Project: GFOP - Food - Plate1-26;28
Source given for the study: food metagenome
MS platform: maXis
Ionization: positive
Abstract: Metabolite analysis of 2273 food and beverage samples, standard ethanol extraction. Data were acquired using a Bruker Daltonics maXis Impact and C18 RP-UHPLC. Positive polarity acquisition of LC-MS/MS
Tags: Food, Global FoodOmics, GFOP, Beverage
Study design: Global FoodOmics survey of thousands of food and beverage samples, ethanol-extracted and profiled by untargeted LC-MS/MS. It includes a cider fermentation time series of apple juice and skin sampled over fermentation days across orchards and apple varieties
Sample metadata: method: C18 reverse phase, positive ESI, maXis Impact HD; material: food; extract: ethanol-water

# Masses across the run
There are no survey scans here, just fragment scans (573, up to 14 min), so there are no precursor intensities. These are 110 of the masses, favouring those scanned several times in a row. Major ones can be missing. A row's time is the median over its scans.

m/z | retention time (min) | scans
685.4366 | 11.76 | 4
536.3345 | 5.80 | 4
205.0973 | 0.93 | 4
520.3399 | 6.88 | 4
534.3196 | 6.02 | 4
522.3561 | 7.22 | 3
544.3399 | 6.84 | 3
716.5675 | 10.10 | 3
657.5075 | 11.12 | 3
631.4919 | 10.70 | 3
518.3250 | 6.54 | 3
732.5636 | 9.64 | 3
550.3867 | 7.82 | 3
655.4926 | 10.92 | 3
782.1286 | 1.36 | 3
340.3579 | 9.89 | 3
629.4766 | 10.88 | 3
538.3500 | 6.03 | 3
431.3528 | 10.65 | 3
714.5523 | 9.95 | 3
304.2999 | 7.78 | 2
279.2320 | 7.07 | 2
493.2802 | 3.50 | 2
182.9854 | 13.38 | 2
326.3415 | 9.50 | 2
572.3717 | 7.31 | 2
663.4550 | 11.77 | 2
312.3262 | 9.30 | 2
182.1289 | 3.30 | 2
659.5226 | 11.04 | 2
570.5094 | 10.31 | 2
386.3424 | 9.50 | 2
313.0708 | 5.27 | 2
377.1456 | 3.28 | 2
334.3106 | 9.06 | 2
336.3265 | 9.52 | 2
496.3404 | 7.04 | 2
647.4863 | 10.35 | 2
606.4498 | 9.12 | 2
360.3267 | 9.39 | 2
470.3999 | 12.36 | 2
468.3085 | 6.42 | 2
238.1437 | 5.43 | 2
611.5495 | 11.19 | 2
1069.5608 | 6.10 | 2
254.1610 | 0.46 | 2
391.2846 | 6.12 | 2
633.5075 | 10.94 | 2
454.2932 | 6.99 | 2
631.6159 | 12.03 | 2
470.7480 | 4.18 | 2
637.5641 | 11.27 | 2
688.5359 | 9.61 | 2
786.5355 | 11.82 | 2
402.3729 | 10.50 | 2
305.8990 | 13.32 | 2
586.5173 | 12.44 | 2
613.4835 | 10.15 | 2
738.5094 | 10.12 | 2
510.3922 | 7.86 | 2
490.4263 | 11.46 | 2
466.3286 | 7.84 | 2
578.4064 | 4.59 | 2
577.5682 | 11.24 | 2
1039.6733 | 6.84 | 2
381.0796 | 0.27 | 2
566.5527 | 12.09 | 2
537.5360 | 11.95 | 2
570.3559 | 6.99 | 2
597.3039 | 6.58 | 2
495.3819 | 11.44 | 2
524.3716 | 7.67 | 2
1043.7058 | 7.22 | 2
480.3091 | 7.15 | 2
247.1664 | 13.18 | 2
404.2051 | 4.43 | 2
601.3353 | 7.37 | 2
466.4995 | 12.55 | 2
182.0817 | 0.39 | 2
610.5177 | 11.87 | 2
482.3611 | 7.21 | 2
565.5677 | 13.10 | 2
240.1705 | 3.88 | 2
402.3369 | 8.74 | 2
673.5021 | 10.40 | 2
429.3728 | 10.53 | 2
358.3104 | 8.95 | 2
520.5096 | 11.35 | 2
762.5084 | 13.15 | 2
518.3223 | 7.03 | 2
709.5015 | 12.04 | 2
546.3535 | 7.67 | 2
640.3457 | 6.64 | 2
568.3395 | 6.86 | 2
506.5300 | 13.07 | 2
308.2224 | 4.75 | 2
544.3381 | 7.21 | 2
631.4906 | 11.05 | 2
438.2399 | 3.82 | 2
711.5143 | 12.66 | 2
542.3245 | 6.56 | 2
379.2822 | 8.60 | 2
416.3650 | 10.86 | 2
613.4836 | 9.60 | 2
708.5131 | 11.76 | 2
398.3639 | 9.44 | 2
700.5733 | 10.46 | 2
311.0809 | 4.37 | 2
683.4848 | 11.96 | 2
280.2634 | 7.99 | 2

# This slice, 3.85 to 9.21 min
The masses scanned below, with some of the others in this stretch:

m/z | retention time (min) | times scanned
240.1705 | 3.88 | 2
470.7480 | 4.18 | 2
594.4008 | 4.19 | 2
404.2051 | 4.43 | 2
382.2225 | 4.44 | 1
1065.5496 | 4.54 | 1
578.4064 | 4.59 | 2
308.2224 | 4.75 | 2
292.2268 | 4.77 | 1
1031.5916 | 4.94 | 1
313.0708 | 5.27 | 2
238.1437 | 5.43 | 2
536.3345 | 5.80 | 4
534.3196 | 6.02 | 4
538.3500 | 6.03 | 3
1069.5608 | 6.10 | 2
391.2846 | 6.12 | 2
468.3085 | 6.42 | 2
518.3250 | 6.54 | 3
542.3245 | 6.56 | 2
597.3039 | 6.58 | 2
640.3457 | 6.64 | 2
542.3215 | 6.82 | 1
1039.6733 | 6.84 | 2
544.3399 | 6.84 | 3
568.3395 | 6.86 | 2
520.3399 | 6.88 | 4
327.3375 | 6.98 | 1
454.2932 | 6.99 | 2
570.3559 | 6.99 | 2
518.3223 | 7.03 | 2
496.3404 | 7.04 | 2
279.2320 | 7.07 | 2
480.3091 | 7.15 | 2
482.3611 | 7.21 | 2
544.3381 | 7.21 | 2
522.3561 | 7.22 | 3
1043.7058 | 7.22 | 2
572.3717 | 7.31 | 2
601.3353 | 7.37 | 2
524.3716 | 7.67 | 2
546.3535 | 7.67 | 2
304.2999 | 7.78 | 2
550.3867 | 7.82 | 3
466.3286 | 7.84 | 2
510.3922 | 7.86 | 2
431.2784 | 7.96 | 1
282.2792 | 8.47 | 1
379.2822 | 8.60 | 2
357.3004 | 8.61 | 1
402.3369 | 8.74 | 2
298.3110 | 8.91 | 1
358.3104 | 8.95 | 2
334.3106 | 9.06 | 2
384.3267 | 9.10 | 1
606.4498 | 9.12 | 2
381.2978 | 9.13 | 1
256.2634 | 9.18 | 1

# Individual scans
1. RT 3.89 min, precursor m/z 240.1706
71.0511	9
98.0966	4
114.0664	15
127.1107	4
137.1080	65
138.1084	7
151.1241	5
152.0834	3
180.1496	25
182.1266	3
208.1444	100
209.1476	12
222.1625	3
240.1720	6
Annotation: Likely formula C12H21N3O2 ([M+H]+, ion C12H22N3O2+). Confidence 0.97.

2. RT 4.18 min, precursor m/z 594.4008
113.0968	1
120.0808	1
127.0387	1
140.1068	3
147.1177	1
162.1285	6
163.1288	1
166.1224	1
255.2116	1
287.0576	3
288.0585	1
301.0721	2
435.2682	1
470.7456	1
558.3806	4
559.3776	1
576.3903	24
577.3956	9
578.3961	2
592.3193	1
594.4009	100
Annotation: Assigned ions: 576.3903 C33H54NO7+, 558.3806 C33H52NO6+, 162.1285 C11H16N+, 140.1068 C8H14NO+. Likely formula C33H55NO8 ([M+H]+, ion C33H56NO8+). Confidence 0.91. Likely class: Steroids and steroid derivatives.

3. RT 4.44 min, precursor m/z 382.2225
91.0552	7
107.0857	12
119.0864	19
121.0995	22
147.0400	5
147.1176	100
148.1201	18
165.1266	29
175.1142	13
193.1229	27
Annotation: Composition C20H32NO6+; not identified further. Confidence 0.99.

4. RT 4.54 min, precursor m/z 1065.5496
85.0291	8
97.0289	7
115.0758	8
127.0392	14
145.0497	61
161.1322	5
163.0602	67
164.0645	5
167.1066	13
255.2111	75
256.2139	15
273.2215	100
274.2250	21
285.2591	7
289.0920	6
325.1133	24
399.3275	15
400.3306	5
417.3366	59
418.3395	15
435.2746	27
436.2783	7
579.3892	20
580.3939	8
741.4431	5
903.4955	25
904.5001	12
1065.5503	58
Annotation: Composition C51H85O23+; not identified further. Confidence 1.00. Likely class: Steroids and steroid derivatives.

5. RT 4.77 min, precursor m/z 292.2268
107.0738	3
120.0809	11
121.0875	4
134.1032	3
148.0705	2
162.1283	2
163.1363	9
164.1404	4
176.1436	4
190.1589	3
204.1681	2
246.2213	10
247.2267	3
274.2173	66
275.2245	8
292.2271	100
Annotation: Likely formula C18H29NO2 ([M+H]+, ion C18H30NO2+). Confidence 0.99.

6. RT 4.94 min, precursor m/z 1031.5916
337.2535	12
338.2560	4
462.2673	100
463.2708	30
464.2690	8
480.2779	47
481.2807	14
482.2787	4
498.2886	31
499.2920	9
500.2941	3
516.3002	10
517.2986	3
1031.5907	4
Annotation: Composition C52H91N2O14S2+; not identified further. Confidence 1.00. Likely class: Steroids and steroid derivatives.

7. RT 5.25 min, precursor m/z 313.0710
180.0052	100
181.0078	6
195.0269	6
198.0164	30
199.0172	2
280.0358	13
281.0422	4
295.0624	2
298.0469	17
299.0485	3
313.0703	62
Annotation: Likely formula C17H12O6 ([M+H]+, ion C17H13O6+). Confidence 1.00.
Chance of each structure for C17H12O6 [M+H]+:
  Betavulgarin, COc1c2c(cc3occ(-c4ccccc4O)c(=O)c13)OCO2, p=0.49
  other, p=0.51

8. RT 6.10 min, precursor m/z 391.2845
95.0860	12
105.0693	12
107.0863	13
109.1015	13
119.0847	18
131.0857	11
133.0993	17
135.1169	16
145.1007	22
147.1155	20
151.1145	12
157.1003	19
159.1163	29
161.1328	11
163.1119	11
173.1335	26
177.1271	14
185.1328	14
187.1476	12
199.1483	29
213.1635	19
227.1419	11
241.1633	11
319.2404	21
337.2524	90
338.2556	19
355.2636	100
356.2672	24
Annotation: Likely formula C24H38O4 ([M+H]+, ion C24H39O4+). Confidence 0.77. Likely class: Steroids and steroid derivatives.
Chance of each structure for C24H38O4 [M+H]+:
  CC(CCC(=O)O)C1CCC2C3CC(=O)C4CC(O)CCC4(C)C3CCC12C, p=0.09
  3beta,7beta-Dihydroxychol-5-en-24-oic Acid, CC(CCC(=O)O)C1CCC2C3C(O)C=C4CC(O)CCC4(C)C3CCC12C, p=0.05
  other, p=0.86

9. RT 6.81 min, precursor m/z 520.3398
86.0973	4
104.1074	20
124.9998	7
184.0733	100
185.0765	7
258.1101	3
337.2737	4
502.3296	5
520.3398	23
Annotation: Fragments are those of a lysophosphatidylcholine. Mass fits LPC 18:2, C26H50NO7P, as [M+H]+.

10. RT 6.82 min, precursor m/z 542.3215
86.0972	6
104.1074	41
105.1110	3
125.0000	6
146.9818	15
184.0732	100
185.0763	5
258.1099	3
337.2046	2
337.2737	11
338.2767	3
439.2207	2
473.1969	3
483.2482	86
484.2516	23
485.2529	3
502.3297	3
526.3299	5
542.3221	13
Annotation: Elutes with scan 9, and the two masses fit one molecule, C26H50NO7P, as [M+H]+ there and [M+Na]+ here. So this ion is probably C26H50NNaO7P+.

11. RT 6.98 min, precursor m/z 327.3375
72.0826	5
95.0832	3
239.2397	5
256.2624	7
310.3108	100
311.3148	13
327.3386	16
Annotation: [M+H]+ of palmitoylputrescine (C20H42N2O); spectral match. CCCCCCCCCCCCCCCC(=O)NCCCCN Branching and double-bond position are not determined by this spectrum.

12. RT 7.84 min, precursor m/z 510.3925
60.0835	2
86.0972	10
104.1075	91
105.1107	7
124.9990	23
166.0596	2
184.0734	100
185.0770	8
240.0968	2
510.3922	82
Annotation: [M+H]+ of LPC O-18:0, C26H56NO6P; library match, given at the level the spectrum supports. Class: ether lysophosphatidylcholine.

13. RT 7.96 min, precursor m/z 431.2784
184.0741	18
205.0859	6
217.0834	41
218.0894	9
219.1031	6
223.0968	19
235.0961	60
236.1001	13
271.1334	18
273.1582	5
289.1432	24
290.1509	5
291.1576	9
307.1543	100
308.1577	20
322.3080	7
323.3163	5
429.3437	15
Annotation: Likely formula C26H38O5 ([M+H]+, ion C26H39O5+). Confidence 0.93.
Chance of each structure for C26H38O5 [M+H]+:
  Lupulone C, CC(C)=CCC1(CC=C(C)C)C(=O)C(C(=O)CC(C)C)=C2OC(C(C)(C)O)CC2=C1O, p=0.31
  CCC(C)C(=O)C1=C(O)C(CC=C(C)C)=C2OC(C(C)(C)O)CC2(CC=C(C)C)C1=O (in silico), p=0.07
  CCC(C)C(=O)C1=C2OC(C(C)(C)O)CC2=C(O)C(CC=C(C)C)(CC=C(C)C)C1=O, p=0.05
  other, p=0.57

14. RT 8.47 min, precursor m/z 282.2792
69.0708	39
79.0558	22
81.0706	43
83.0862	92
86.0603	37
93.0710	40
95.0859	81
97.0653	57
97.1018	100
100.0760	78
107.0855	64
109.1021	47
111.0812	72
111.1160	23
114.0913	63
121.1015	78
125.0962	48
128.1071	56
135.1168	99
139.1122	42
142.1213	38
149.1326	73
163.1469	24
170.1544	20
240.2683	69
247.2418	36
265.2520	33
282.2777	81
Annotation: Tentative: FA 18:1 amide (C18H35NO, [M+H]+). The chain is known only by its carbons and double bonds.

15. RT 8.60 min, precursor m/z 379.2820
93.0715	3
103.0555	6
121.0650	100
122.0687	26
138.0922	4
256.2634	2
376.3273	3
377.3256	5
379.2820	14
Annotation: Lipid MG 18:1 (C21H40O4, [M+Na]+); chains and positions are not fixed. This ion alone may not settle the call. Confidence 0.91.

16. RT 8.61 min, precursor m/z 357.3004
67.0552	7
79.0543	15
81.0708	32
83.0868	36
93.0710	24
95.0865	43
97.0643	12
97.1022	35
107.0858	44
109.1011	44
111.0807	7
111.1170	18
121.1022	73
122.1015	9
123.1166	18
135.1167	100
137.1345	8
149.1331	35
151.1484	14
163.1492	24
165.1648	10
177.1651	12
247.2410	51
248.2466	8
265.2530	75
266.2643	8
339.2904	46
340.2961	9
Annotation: Appears at about the same time as scan 15, and the two masses fit one molecule, C21H40O4, as [M+Na]+ there and [M+H]+ here. MG 18:1, C21H40O4, [M+H]+ (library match). The chain is known only by its carbons and double bonds.

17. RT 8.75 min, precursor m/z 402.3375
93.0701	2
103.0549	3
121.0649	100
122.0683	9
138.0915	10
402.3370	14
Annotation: Peaks explained: 138.0915 C8H12NO+, 121.0649 C8H9O+. Likely formula C26H43NO2 ([M+H]+, ion C26H44NO2+). Confidence 0.93. Likely class: Phenols.

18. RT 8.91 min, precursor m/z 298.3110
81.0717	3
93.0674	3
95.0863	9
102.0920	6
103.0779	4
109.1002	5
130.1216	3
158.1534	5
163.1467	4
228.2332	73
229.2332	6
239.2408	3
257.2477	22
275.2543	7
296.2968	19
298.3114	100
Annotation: Likely amylamine-C14:0, CCCCCCCCCCCCCC(=O)NCCCCC or a close isomer (C19H39NO, [M+H]+). Confidence 0.74.
Chance of each structure for C19H39NO [M+H]+:
  amylamine-C14:0, CCCCCCCCCCCCCC(=O)NCCCCC, p=0.04
  CCCCCCCCCCCCCC(=O)NCC(C)CC (in silico), p=0.03
  3-methylbutan-1-amine tetradecanoyl chloride, CCCCCCCCCCCCCC(=O)NCCC(C)C, p=0.03
  other, p=0.90

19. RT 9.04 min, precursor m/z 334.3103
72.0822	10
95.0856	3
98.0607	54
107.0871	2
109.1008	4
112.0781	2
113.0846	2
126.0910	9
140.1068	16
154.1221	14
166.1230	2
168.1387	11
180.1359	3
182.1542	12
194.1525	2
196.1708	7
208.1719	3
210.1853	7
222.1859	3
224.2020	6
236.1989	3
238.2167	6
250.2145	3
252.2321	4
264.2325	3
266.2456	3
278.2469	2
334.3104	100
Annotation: Composition C22H40NO+; not identified further. Confidence 1.00. Likely class: Pyrrolidines.

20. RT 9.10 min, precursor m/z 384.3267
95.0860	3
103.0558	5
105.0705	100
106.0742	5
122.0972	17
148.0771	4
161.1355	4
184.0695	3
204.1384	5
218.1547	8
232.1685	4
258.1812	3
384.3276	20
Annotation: Assigned ions: 122.0972 C8H12N+, 105.0705 C8H9+. Likely formula C26H41NO ([M+H]+, ion C26H42NO+). Confidence 0.72. Likely class: Fatty Acyls.

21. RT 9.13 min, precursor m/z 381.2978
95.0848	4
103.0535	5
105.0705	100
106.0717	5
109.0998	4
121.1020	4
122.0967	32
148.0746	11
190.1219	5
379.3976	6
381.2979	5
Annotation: Probably MG 18:0, C21H42O4, as [M+Na]+. This ion alone may not settle the call. Confidence 0.73.

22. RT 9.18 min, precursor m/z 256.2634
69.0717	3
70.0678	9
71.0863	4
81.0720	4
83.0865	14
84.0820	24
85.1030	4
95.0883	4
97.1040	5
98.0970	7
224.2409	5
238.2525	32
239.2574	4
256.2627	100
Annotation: Composition C16H34NO+; not identified further. A better scan would help confirm this.

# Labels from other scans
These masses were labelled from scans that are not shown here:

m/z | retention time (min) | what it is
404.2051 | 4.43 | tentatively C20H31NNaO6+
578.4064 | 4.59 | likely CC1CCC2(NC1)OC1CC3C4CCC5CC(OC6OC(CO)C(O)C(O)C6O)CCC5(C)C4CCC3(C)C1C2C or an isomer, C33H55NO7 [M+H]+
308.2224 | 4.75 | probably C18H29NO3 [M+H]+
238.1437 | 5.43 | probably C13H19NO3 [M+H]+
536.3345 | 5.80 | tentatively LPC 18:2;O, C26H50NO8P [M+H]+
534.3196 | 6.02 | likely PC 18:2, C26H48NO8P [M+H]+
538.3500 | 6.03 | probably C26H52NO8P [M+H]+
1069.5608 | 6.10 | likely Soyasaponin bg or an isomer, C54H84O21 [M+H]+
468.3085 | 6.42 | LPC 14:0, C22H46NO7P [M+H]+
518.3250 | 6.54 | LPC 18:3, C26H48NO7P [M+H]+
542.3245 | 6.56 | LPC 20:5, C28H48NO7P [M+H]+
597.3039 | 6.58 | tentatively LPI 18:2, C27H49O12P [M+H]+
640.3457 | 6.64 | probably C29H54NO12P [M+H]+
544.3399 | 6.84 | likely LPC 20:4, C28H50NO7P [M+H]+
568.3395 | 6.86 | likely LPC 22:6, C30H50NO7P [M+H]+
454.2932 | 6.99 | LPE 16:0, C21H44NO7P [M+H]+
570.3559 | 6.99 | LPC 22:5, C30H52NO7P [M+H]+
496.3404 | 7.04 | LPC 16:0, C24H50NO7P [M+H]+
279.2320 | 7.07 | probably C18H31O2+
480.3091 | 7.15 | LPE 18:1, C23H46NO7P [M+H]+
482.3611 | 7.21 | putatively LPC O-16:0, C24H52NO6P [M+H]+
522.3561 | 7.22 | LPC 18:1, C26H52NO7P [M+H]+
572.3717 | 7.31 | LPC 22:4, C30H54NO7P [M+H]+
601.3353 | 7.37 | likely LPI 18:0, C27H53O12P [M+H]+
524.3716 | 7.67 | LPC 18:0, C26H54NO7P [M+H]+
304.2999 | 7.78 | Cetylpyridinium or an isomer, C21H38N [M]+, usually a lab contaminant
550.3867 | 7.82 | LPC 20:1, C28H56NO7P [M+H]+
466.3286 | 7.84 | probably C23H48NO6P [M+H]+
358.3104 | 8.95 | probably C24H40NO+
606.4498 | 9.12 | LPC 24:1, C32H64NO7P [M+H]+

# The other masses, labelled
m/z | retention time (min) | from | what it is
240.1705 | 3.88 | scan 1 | probably C12H21N3O2 [M+H]+
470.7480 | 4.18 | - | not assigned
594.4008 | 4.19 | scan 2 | probably C33H55NO8 [M+H]+
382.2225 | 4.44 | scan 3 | C20H32NO6+
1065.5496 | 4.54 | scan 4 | C51H85O23+
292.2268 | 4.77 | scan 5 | probably C18H29NO2 [M+H]+
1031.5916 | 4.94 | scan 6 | C52H91N2O14S2+
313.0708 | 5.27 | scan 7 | probably C17H12O6 [M+H]+
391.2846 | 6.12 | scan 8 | probably C24H38O4 [M+H]+
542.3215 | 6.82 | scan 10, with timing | probably [M+Na]+ of the molecule that gives 520.3399 (LPC 18:2)
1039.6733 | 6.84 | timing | probably [2M+H]+ of the molecule that gives 520.3399 (LPC 18:2)
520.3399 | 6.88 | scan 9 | LPC 18:2, C26H50NO7P [M+H]+
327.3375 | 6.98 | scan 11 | putatively palmitoylputrescine or an isomer, C20H42N2O [M+H]+
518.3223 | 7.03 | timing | probably [M+Na]+ of the molecule that gives 496.3404 (LPC 16:0)
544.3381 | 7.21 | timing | probably [M+Na]+ of the molecule that gives 522.3561 (LPC 18:1)
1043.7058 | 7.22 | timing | probably [2M+H]+ of the molecule that gives 522.3561 (LPC 18:1)
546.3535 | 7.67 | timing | probably [M+Na]+ of the molecule that gives 524.3716 (LPC 18:0)
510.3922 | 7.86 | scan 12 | putatively LPC O-18:0, C26H56NO6P [M+H]+
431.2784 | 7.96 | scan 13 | probably C26H38O5 [M+H]+
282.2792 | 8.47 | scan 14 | tentatively FA 18:1 amide or an isomer, C18H35NO [M+H]+, usually a lab contaminant
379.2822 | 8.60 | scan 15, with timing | probably [M+Na]+ of the molecule that gives 357.3004 (putatively MG 18:1)
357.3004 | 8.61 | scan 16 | putatively MG 18:1, C21H40O4 [M+H]+
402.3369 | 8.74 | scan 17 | probably C26H43NO2 [M+H]+
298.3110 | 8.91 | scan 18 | likely amylamine-C14:0 or an isomer, C19H39NO [M+H]+
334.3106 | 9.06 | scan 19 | C22H40NO+
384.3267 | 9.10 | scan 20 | probably C26H41NO [M+H]+
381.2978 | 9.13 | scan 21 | likely MG 18:0, C21H42O4 [M+Na]+
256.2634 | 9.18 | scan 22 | probably C16H34NO+

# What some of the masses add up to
- At 6.88 min, 3 masses probably come from one molecule, LPC 18:2 (C26H50NO7P): 520.3399 [M+H]+, 542.3215 [M+Na]+ and 1039.6733 [2M+H]+.
- At 7.04 min, 2 masses probably come from one molecule, LPC 16:0 (C24H50NO7P): 496.3404 [M+H]+ and 518.3223 [M+Na]+.
- At 7.22 min, 3 masses probably come from one molecule, LPC 18:1 (C26H52NO7P): 522.3561 [M+H]+, 544.3381 [M+Na]+ and 1043.7058 [2M+H]+.
- At 7.67 min, 2 masses probably come from one molecule, LPC 18:0 (C26H54NO7P): 524.3716 [M+H]+ and 546.3535 [M+Na]+.
- At 8.61 min, 2 masses probably come from one molecule, putatively MG 18:1 (C21H40O4): 357.3004 [M+H]+ and 379.2822 [M+Na]+.